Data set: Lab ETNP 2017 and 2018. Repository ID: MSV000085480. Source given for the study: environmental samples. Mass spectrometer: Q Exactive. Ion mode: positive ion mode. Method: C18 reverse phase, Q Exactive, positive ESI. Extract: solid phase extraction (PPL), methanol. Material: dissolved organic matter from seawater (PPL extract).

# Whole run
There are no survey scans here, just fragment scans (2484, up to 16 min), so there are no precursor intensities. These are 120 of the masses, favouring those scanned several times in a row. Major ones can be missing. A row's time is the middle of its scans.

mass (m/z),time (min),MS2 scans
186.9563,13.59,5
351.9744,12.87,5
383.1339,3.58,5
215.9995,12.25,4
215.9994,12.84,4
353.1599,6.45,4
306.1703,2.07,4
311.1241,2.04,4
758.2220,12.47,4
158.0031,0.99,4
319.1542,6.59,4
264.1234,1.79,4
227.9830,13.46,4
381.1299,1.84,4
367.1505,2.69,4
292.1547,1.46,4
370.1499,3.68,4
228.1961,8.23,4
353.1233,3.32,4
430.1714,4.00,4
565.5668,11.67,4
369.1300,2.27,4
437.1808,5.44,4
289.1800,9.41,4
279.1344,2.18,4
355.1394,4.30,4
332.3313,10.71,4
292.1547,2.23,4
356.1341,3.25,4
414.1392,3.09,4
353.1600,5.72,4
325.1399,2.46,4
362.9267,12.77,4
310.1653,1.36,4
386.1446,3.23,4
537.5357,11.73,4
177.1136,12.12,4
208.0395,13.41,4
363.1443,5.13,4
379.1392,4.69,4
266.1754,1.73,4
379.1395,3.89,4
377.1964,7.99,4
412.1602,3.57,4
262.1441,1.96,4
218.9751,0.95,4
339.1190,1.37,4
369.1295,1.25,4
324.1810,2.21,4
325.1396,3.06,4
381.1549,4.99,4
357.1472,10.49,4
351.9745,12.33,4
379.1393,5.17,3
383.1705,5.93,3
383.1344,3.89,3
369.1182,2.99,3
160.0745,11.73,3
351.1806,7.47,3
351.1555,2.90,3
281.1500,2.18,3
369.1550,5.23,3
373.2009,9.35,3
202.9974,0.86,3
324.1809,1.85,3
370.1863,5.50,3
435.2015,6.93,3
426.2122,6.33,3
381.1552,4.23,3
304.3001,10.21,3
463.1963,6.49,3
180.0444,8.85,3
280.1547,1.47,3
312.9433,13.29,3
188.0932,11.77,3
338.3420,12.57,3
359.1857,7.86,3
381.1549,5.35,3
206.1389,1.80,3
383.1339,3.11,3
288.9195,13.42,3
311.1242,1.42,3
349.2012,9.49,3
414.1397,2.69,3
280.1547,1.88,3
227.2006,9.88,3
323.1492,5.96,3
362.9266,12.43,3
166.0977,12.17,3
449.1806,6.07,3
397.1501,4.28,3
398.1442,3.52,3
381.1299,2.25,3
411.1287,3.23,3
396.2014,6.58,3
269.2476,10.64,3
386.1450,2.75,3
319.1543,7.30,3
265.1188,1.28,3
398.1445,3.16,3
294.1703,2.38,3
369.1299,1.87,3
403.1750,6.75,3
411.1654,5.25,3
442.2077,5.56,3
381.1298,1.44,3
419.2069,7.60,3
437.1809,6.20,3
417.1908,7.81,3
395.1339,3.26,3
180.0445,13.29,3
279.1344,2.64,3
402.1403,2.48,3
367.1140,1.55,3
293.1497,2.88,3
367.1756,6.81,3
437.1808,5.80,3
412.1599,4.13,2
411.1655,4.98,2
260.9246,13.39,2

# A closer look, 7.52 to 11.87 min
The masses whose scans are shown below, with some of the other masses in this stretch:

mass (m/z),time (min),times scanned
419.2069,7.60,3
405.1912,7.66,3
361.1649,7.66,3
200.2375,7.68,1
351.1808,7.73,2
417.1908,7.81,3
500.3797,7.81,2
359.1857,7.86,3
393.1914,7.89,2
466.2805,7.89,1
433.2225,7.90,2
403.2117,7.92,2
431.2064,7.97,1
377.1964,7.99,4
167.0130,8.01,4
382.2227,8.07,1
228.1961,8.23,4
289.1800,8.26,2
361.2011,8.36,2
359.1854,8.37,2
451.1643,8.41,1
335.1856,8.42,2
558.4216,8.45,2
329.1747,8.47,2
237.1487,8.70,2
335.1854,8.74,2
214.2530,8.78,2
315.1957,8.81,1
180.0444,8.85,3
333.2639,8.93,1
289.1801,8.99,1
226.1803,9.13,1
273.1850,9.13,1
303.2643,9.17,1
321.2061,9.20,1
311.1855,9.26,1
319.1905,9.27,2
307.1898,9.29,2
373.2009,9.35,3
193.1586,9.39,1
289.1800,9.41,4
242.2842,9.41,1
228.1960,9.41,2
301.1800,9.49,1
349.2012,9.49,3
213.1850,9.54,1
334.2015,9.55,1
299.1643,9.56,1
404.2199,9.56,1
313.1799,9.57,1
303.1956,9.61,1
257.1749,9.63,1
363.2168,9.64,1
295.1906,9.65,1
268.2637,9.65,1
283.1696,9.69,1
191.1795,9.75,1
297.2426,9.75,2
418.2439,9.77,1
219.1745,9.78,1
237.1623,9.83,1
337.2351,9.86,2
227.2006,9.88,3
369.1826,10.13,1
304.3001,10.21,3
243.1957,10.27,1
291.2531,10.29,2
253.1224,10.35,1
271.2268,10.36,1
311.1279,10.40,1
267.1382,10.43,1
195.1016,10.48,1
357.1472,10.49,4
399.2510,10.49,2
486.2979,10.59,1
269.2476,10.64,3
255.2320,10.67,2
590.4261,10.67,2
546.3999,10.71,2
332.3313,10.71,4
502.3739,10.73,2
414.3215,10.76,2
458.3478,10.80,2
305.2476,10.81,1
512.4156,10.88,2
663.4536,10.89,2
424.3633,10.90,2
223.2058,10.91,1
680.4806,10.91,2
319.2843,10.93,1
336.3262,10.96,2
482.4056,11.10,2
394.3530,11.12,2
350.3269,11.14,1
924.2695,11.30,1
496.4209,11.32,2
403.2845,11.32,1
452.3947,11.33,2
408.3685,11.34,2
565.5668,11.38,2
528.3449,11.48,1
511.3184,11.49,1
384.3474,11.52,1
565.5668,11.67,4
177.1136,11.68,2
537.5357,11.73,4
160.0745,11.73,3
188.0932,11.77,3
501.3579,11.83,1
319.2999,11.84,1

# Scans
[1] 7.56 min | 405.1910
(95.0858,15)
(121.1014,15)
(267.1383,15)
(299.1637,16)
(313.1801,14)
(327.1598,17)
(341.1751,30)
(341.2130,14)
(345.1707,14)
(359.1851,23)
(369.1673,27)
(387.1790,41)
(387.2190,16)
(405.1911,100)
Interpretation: Mass differences fit CH2O2 to 359.1851, C2H4O2 to 345.1707, CH2O2 + H2O to 341.1751. Peaks explained: 359.1851 C21H27O5+, 341.1751 C21H25O4+, 327.1598 C20H23O4+, 299.1637 C19H23O3+, 267.1383 C18H19O2+, 95.0858 C7H11+. Likely formula C22H28O7 ([M+H]+, ion C22H29O7+). Estimated probability 0.81.

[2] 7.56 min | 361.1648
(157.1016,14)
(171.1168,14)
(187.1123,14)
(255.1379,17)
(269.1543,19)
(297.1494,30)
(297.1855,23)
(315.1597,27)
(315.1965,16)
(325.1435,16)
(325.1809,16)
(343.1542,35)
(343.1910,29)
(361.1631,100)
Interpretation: Mass differences fit H2O to 343.1542, 2 H2O to 325.1435, CH2O2 to 315.1597, CH2O2 + H2O to 297.1494. Fragments: 343.1542 C20H23O5+, 297.1494 C19H21O3+. Likely formula C20H24O6 ([M+H]+, ion C20H25O6+). Estimated probability 0.86.

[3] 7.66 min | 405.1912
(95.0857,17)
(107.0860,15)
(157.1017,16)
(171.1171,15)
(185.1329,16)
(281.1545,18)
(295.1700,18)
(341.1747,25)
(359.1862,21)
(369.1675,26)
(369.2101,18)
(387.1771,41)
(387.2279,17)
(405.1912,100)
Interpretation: Mass differences fit CH2O2 to 359.1862, CH2O2 + H2O to 341.1747. Likely formula C22H28O7 ([M+H]+, ion C22H29O7+). Estimated probability 0.87.

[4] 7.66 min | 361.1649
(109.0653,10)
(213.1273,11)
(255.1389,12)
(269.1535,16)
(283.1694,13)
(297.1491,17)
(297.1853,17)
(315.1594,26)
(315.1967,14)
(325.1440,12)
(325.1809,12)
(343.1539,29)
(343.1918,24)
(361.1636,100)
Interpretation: Mass differences fit H2O to 343.1539, 2 H2O to 325.1440, CH2O2 to 315.1594, CH2O2 + H2O to 297.1491. Likely formula C20H24O6 ([M+H]+, ion C20H25O6+). Estimated probability 0.87.

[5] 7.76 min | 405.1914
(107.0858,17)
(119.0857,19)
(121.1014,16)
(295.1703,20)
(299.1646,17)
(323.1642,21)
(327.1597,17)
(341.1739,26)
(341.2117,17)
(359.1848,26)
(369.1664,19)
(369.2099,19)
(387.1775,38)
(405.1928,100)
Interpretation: Fragment formulas: 359.1848 C21H27O5+, 323.1642 C21H23O3+. Likely formula C22H28O7 ([M+H]+, ion C22H29O7+). Estimated probability 0.86.

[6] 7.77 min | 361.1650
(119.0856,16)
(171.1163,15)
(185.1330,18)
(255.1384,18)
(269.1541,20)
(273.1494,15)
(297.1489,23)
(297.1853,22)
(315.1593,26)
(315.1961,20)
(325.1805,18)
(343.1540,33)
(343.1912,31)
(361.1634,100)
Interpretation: Mass differences fit H2O to 343.1540, CH2O2 to 315.1593, CH2O2 + H2O to 297.1489, C6H8O6 to 185.1330. Fragment formulas: 343.1540 C20H23O5+, 315.1593 C19H23O4+, 297.1489 C19H21O3+, 269.1541 C18H21O2+, 255.1384 C17H19O2+, 185.1330 C14H17+. Likely formula C20H24O6 ([M+H]+, ion C20H25O6+). Estimated probability 0.85.

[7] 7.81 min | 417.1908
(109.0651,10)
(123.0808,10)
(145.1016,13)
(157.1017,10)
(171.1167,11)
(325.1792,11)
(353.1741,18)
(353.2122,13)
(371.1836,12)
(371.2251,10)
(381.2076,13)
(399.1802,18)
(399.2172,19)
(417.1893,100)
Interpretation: Mass differences fit H2O to 399.1802, CH2O2 + H2O to 353.1741. Assigned ions: 399.1802 C23H27O6+, 353.1741 C22H25O4+, 325.1792 C21H25O3+, 145.1016 C11H13+. Composition C23H29O7+; not identified further. Estimated probability 0.95.

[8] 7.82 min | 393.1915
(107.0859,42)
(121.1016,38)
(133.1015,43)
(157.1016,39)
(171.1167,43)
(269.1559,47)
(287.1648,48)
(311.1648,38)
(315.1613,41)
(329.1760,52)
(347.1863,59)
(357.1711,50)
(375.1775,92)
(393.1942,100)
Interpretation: Mass differences fit 2 H2O to 357.1711, CH2O2 to 347.1863, CH2O2 + H2O to 329.1760. Peaks explained: 357.1711 C21H25O5+, 347.1863 C20H27O5+, 329.1760 C20H25O4+, 287.1648 C18H23O3+, 171.1167 C13H15+, 133.1015 C10H13+. Likely formula C21H28O7 ([M+H]+, ion C21H29O7+). Estimated probability 0.85.

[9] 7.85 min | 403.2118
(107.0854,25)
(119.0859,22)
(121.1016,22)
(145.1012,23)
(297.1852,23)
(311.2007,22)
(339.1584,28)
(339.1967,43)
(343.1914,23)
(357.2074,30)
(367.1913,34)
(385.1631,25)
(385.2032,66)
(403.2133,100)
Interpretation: Mass differences fit 2 H2O to 367.1913, CH2O2 to 357.2074, C2H4O2 to 343.1914, CH2O2 + H2O to 339.1967. Fragment formulas: 367.1913 C23H27O4+, 357.2074 C22H29O4+, 343.1914 C21H27O4+, 339.1967 C22H27O3+, 145.1012 C11H13+, 107.0854 C8H11+. Composition C23H31O6+; not identified further. Estimated probability 0.99.

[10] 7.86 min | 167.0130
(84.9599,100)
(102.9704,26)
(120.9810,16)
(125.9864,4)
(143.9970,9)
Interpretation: Likely inorganic or metal-containing ion. Estimated probability 0.80.

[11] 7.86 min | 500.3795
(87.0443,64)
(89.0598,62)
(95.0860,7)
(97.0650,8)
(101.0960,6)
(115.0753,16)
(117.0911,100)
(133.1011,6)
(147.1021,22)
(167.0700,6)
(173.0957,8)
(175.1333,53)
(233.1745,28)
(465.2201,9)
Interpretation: Tentatively PPG (8), CC(O)COC(C)COC(C)COC(C)COC(C)COC(C)COC(C)COC(C)CO or a related isomer (C24H50O9, [M+NH4]+). A better scan would help confirm this. Estimated probability 0.69.
Chance of each structure for C24H50O9 [M+NH4]+:
PPG (8), CC(O)COC(C)COC(C)COC(C)COC(C)COC(C)COC(C)COC(C)CO 31%
something else 69%

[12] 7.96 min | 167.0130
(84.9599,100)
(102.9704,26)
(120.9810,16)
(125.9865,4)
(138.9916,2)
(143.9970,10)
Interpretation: Likely inorganic or metal-containing ion. Estimated probability 0.80.

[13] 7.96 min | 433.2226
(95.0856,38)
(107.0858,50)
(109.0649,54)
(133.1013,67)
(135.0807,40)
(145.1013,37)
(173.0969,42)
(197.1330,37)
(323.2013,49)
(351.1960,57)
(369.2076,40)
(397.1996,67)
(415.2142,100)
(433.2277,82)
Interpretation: Mass differences fit CH2O2 + H2O to 369.2076. Peaks explained: 351.1960 C23H27O3+, 133.1013 C10H13+. Likely formula C24H32O7 ([M+H]+, ion C24H33O7+). Estimated probability 0.83.
Chance of each structure for C24H32O7 [M+H]+:
Funiculolide D, CC(C)C1C(O)CC2(C)OC3=CC(=O)C4C(=O)OCC4C3(C)CC2C12CCC(=O)C2O 6%
Atranone T, CC1=CCC2=C(C(C)C)C(O)C(=O)OC2(C)CCC(C)=C2OC(=O)C3C2C1OC3(C)O 5%
Chrolactomycin, C=C1C(=O)C2(OC)C(=O)OC34CC(C)C(C(=O)O)=CC3CCCC(C)CC(C)C1OC24 4%
something else 85%

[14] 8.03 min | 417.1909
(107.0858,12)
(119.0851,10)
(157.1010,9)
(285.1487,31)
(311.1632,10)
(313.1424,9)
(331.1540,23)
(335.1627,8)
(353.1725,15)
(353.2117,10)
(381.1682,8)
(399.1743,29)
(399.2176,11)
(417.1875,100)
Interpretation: Mass differences fit C5H8O4 to 285.1487. Small ions: 157.1010 C12H13+, 107.0858 C8H11+. Formula: undetermined. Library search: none.

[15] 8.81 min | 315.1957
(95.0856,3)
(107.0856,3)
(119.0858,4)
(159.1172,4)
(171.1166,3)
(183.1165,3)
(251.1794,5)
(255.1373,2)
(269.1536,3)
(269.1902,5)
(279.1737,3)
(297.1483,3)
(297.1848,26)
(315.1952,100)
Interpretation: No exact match. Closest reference: 3,8,12,16-tetramethyl-7,18-dioxatricyclo[13.3.0.06,8]octadeca-2,11,15-trien-17-one, CC1=CCCC2(C)OC2CCC(C)=CC2OC(=O)C(C)=C2CC1 ([M+H]+ 317.2111), shifted by -2.0157 (-H2). So [M+H]+ of C20H26O3. The scaffold is a hypothesis.

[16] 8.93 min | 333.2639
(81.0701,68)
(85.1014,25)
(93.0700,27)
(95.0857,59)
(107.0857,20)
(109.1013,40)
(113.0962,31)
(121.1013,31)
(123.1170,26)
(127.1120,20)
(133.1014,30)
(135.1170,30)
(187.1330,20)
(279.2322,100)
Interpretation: Fragments: 279.2322 C18H31O2+, 81.0701 C6H9+. Composition C18H37O5+; not identified further. Estimated probability 1.00. Likely class: Fatty Acyls.

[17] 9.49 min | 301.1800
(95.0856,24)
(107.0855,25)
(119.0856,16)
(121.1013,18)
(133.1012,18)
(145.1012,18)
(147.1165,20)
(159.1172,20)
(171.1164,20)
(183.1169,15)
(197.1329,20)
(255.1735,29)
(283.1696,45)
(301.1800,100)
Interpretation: Peaks explained: 283.1696 C19H23O2+, 171.1164 C13H15+, 107.0855 C8H11+, 95.0856 C7H11+. Composition C19H25O3+; not identified further. Estimated probability 1.00.

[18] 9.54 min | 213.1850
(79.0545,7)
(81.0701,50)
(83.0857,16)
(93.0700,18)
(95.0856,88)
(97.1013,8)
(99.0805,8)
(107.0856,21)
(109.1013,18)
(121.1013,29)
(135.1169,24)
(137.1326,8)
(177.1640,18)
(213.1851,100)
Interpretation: Assigned ions: 135.1169 C10H15+, 95.0856 C7H11+, 81.0701 C6H9+. Likely formula C13H24O2 ([M+H]+, ion C13H25O2+). Estimated probability 0.90.

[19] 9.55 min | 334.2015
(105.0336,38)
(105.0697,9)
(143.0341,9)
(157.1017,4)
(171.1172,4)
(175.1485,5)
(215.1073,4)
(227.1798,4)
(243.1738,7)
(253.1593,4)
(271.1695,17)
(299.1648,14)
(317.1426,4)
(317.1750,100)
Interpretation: Fragments: 317.1750 C19H25O4+, 299.1648 C19H23O3+, 271.1695 C18H23O2+, 143.0341 C6H7O4+, 105.0697 C8H9+, 105.0336 C7H5O+. Likely formula C19H24O4 ([M+NH4]+, ion C19H28NO4+). Estimated probability 0.97.

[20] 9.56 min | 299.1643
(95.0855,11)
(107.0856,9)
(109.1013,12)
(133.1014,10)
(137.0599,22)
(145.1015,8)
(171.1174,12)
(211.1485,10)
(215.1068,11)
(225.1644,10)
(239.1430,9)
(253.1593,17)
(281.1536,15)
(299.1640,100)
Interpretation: Fragments: 281.1536 C19H21O2+, 253.1593 C18H21O+, 171.1174 C13H15+, 137.0599 C8H9O2+, 109.1013 C8H13+, 95.0855 C7H11+. Composition C19H23O3+; not identified further. Estimated probability 1.00.

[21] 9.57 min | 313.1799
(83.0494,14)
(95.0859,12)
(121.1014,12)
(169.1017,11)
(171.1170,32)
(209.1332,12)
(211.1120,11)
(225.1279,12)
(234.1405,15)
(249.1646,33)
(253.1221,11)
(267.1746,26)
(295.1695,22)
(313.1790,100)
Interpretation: Assigned product ions: 267.1746 C19H23O+, 249.1646 C19H21+, 171.1170 C13H15+. Composition C20H25O3+; not identified further. Estimated probability 1.00.

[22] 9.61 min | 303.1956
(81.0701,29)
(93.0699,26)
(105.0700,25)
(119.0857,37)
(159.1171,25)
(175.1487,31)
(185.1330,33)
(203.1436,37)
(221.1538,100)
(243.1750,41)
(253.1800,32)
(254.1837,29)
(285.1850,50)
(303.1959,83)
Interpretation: Assigned product ions: 285.1850 C19H25O2+, 243.1750 C17H23O+, 221.1538 C14H21O2+, 203.1436 C14H19O+. Composition C19H27O3+; not identified further. Estimated probability 0.99.

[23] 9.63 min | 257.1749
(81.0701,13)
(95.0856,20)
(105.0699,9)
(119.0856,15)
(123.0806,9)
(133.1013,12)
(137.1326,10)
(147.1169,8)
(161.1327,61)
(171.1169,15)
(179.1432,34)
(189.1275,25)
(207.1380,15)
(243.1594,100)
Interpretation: Fragment formulas: 243.1594 C13H23O4+, 179.1432 C12H19O+, 161.1327 C12H17+. Composition C14H25O4+; not identified further. Estimated probability 1.00.

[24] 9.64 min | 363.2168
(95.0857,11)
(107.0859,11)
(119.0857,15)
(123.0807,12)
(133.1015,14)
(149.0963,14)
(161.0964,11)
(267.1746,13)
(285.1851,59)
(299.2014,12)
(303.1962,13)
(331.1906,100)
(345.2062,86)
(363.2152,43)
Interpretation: Peaks explained: 345.2062 C21H29O4+, 331.1906 C20H27O4+. Likely formula C21H30O5 ([M+H]+, ion C21H31O5+). Estimated probability 0.94.

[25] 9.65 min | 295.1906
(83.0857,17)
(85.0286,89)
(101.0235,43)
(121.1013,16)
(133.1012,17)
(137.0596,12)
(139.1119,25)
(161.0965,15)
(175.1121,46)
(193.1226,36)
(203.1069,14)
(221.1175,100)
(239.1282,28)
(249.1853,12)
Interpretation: Fragments: 221.1175 C13H17O3+, 175.1121 C12H15O+, 85.0286 C4H5O2+. Likely formula C17H26O4 ([M+H]+, ion C17H27O4+). Estimated probability 0.85.

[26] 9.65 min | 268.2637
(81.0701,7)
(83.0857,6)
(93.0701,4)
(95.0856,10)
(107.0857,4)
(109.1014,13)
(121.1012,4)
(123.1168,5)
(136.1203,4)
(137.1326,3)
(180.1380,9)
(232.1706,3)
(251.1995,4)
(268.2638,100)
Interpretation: Fragment formulas: 109.1014 C8H13+, 95.0856 C7H11+. Composition C17H34NO+; not identified further. Estimated probability 0.99.

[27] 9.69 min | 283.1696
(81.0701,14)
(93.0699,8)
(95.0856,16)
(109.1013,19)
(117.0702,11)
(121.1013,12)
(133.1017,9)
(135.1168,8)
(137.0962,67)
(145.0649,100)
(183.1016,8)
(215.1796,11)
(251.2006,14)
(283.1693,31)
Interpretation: Fragments: 145.0649 C10H9O+, 137.0962 C9H13O+, 121.1013 C9H13+, 109.1013 C8H13+, 95.0856 C7H11+, 81.0701 C6H9+. Composition C19H23O2+; not identified further. Estimated probability 0.99.

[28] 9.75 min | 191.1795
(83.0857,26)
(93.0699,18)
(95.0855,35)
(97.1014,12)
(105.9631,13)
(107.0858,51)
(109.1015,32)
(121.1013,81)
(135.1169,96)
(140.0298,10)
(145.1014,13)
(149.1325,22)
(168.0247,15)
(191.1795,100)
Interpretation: Fragment formulas: 135.1169 C10H15+, 121.1013 C9H13+, 107.0858 C8H11+. Composition C14H23+; not identified further. Estimated probability 1.00.

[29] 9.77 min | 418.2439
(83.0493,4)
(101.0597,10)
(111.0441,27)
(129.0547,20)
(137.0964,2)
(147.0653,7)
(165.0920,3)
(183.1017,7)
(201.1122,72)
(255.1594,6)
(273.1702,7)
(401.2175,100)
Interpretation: Fragments: 401.2175 C20H33O8+, 273.1702 C14H25O5+, 201.1122 C10H17O4+, 129.0547 C6H9O3+, 111.0441 C6H7O2+, 101.0597 C5H9O2+. Composition C20H36NO8+; not identified further. Estimated probability 1.00. Likely class: Carboxylic acids and derivatives.

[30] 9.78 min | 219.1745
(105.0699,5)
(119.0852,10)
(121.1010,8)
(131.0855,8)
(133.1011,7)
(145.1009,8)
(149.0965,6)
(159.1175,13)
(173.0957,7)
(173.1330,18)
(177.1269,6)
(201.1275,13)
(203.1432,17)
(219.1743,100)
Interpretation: Composition C15H23O+; not identified further. Estimated probability 1.00.

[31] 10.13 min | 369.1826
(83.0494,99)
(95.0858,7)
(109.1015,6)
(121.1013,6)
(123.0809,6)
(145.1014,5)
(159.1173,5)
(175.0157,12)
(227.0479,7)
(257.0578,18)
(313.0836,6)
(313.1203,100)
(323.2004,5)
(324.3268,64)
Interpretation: Mass differences fit C4H8 to 313.1203. Fragments: 313.1203 C15H22O5P+, 257.0578 C11H14O5P+, 175.0157 C6H8O4P+, 83.0494 C5H7O+. Ion formula probably C19H30O5P+. Estimated probability 0.67.
Chance of each structure for C19H29O5P [M+H]+:
CC(C)(C)c1ccc(OP2(=O)OCC3(COC3)CO2)c(C(C)(C)C)c1 (in silico) 14%
something else 86%

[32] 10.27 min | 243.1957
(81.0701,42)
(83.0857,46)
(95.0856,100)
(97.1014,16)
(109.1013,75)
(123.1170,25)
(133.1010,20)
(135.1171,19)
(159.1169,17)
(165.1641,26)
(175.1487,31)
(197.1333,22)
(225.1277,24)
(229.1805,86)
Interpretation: Fragments: 229.1805 C13H25O3+, 109.1013 C8H13+, 95.0856 C7H11+, 83.0857 C6H11+. Likely formula C14H26O3 ([M+H]+, ion C14H27O3+). Estimated probability 0.93.
Chance of each structure for C14H26O3 [M+H]+:
methyl 11-oxotridecanoate, CCC(=O)CCCCCCCCCC(=O)OC 13%
something else 87%

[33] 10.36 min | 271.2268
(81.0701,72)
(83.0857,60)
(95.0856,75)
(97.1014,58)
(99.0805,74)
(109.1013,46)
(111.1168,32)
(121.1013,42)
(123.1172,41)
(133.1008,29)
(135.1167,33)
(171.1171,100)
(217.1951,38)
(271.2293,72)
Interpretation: Mass differences fit 3 H2O to 217.1951. Small ions: 99.0805 C6H11O+, 97.1014 C7H13+, 95.0856 C7H11+, 83.0857 C6H11+, 81.0701 C6H9+. Formula: undetermined. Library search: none.

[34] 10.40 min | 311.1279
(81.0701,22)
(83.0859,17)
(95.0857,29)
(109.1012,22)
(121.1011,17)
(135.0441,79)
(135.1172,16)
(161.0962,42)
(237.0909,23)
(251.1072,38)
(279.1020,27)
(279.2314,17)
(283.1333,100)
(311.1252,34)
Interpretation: Fragment formulas: 283.1333 C18H19O3+, 161.0962 C11H13O+, 135.0441 C8H7O2+. Composition C19H19O4+; not identified further. Estimated probability 0.99.

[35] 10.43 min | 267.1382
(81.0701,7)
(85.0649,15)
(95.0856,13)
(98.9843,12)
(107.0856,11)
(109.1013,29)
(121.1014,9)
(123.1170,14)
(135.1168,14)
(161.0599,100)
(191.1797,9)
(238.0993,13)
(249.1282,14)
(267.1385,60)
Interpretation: Composition C18H19O2+; not identified further. Estimated probability 0.99.

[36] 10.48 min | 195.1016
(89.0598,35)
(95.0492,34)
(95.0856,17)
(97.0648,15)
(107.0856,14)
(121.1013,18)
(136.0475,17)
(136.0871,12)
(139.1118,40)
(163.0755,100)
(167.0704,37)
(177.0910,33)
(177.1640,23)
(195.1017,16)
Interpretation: Fragment formulas: 163.0755 C10H11O2+, 139.1118 C9H15O+. Composition C11H15O3+; not identified further. Estimated probability 1.00.

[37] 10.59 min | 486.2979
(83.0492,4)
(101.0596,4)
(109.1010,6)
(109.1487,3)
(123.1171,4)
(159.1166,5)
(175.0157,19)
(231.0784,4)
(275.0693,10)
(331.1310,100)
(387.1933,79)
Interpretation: Small ions: 159.1166 C12H15+, 109.1010 C8H13+. Formula candidates: C25H45NO6P+, score 0.70. The first would be C25H44NO6P as [M+H]+. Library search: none.

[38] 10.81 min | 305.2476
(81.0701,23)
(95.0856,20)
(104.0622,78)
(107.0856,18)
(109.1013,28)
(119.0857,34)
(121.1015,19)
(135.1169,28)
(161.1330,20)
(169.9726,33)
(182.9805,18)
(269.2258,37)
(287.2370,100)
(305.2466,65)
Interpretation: Peaks explained: 287.2370 C20H31O+, 269.2258 C20H29+. Composition C20H33O2+; not identified further. Estimated probability 1.00.

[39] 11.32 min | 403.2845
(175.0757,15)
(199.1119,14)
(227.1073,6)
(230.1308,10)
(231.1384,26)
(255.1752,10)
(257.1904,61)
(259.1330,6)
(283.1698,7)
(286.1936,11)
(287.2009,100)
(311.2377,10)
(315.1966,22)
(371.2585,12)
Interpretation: Peaks explained: 287.2009 C19H27O2+, 257.1904 C18H25O+, 231.1384 C15H19O2+. Composition C25H39O4+; not identified further. Estimated probability 0.92.

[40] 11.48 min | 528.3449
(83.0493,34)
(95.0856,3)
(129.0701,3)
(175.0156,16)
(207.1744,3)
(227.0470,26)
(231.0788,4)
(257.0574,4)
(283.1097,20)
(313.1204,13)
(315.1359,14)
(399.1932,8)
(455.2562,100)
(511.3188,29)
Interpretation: Assigned ions: 511.3188 C28H48O6P+, 455.2562 C24H40O6P+, 227.0470 C10H12O4P+, 83.0493 C5H7O+. Likely formula C28H47O6P ([M+NH4]+, ion C28H51NO6P+). Estimated probability 0.92.

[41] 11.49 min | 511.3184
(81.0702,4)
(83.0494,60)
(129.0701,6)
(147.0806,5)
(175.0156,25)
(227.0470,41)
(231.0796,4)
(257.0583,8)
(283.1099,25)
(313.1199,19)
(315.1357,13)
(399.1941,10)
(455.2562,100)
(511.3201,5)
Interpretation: Elutes with scan 40, and the two masses fit one molecule, C28H47O6P, as [M+NH4]+ there and [M+H]+ here. The ion is then C28H48O6P+.

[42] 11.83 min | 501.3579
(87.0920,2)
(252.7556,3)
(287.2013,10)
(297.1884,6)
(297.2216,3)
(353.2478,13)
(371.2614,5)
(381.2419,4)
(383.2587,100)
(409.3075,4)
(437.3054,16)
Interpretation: Fragments: 437.3054 C29H41O3+, 383.2587 C25H35O3+, 353.2478 C24H33O2+, 287.2013 C19H27O2+. Composition C31H49O5+; not identified further. Estimated probability 0.95.

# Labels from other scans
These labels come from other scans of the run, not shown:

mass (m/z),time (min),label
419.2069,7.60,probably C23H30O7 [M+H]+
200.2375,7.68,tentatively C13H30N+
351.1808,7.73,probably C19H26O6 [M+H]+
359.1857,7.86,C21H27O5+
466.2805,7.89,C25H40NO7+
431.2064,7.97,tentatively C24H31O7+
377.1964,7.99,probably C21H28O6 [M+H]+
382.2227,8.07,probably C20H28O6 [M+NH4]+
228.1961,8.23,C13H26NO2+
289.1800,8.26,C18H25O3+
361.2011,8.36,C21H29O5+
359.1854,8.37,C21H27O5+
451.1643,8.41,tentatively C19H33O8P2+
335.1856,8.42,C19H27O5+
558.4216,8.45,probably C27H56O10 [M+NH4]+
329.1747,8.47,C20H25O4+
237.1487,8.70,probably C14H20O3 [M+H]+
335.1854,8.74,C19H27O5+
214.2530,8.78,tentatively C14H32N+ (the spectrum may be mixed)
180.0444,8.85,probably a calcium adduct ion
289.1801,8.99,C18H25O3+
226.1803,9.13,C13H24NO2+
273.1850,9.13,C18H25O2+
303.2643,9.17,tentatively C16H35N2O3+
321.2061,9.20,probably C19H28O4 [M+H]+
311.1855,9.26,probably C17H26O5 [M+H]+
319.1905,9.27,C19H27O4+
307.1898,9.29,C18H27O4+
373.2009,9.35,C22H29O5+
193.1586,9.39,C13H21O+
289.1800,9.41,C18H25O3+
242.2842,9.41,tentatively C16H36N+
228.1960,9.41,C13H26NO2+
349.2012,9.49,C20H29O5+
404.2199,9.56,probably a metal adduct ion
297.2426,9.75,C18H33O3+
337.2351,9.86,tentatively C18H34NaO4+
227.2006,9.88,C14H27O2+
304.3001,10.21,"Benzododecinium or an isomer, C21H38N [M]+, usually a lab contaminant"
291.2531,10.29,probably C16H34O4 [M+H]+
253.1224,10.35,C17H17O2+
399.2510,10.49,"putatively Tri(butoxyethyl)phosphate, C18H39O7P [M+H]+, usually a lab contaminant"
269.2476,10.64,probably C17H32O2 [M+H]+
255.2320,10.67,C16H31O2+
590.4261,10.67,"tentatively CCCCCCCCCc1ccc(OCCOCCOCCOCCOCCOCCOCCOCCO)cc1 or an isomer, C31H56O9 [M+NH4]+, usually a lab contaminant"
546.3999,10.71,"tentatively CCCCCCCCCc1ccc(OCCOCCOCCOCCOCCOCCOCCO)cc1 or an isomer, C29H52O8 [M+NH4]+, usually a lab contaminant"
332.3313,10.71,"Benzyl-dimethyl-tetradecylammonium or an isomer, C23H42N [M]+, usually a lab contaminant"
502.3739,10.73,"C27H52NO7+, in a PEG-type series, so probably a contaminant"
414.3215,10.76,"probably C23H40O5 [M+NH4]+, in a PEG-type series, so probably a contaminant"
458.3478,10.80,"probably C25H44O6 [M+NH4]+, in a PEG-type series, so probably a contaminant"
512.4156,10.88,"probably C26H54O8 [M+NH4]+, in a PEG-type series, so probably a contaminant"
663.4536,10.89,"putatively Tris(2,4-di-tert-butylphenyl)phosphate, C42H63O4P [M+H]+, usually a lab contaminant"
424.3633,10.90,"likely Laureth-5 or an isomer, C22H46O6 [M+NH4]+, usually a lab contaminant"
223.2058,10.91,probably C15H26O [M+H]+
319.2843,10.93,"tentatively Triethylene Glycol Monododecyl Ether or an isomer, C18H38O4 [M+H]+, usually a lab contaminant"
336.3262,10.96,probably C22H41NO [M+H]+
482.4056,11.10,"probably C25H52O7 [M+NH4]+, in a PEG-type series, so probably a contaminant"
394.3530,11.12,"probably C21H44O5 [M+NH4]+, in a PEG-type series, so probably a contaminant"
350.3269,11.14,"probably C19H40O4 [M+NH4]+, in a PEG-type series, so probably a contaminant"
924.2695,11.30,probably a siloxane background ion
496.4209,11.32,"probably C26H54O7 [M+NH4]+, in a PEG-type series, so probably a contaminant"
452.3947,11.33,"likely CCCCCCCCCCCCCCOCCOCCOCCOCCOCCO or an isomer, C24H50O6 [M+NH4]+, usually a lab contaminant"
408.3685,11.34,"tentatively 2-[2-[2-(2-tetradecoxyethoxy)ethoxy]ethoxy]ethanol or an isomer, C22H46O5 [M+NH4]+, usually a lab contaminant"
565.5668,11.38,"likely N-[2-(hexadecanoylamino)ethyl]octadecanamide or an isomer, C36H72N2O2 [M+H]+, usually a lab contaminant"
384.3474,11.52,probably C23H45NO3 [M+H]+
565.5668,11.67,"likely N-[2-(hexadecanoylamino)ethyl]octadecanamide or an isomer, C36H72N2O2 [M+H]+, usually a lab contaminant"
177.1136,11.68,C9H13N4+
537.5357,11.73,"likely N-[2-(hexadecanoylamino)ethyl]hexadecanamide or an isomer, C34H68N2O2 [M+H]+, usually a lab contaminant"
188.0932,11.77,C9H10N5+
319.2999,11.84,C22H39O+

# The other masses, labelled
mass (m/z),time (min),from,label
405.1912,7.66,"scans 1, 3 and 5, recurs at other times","probably C22H28O7 [M+H]+ (perhaps background, or a peak's tail)"
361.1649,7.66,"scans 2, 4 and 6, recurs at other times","probably C20H24O6 [M+H]+ (perhaps background, or a peak's tail)"
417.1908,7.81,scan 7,C23H29O7+
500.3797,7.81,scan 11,"tentatively PPG (8) or an isomer, C24H50O9 [M+NH4]+, usually a lab contaminant"
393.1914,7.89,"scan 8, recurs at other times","probably C21H28O7 [M+H]+ (perhaps background, or a peak's tail)"
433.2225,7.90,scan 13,probably C24H32O7 [M+H]+
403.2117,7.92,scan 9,C23H31O6+
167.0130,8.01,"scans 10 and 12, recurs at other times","probably an inorganic or metal-containing ion (perhaps background, or a peak's tail)"
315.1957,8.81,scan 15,probably C20H26O3 [M+H]+
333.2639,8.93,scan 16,C18H37O5+
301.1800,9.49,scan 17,C19H25O3+
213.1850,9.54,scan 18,probably C13H24O2 [M+H]+
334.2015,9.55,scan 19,probably C19H24O4 [M+NH4]+
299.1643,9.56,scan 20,C19H23O3+
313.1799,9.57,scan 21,C20H25O3+
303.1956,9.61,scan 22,C19H27O3+
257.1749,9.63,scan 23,C14H25O4+
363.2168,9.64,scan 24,probably C21H30O5 [M+H]+
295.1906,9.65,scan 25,probably C17H26O4 [M+H]+
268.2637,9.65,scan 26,C17H34NO+
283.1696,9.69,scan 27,C19H23O2+
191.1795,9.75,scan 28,C14H23+
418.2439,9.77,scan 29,C20H36NO8+
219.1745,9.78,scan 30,C15H23O+
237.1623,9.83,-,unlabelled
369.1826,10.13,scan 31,tentatively C19H30O5P+
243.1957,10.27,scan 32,probably C14H26O3 [M+H]+
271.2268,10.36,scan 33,unlabelled
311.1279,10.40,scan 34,C19H19O4+
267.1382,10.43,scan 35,C18H19O2+
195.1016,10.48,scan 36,C11H15O3+
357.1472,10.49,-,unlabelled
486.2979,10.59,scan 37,unlabelled
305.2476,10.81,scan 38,C20H33O2+
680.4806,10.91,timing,"probably [M+NH4]+ of the molecule that gives 663.4536 (putatively Tris(2,4-di-tert-butylphenyl)phosphate), usually a lab contaminant"
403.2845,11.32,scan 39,C25H39O4+
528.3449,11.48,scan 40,probably C28H47O6P [M+NH4]+
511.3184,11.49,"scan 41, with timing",probably [M+H]+ of the molecule that gives 528.3449 (C28H47O6P)
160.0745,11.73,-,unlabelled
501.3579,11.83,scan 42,C31H49O5+

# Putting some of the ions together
- At 10.89 min, 2 masses probably come from one molecule, putatively Tris(2,4-di-tert-butylphenyl)phosphate (C42H63O4P), usually a lab contaminant: 663.4536 [M+H]+ and 680.4806 [M+NH4]+.
- At 11.48 min, 2 masses probably come from one molecule, C28H47O6P: 528.3449 [M+NH4]+ and 511.3184 [M+H]+.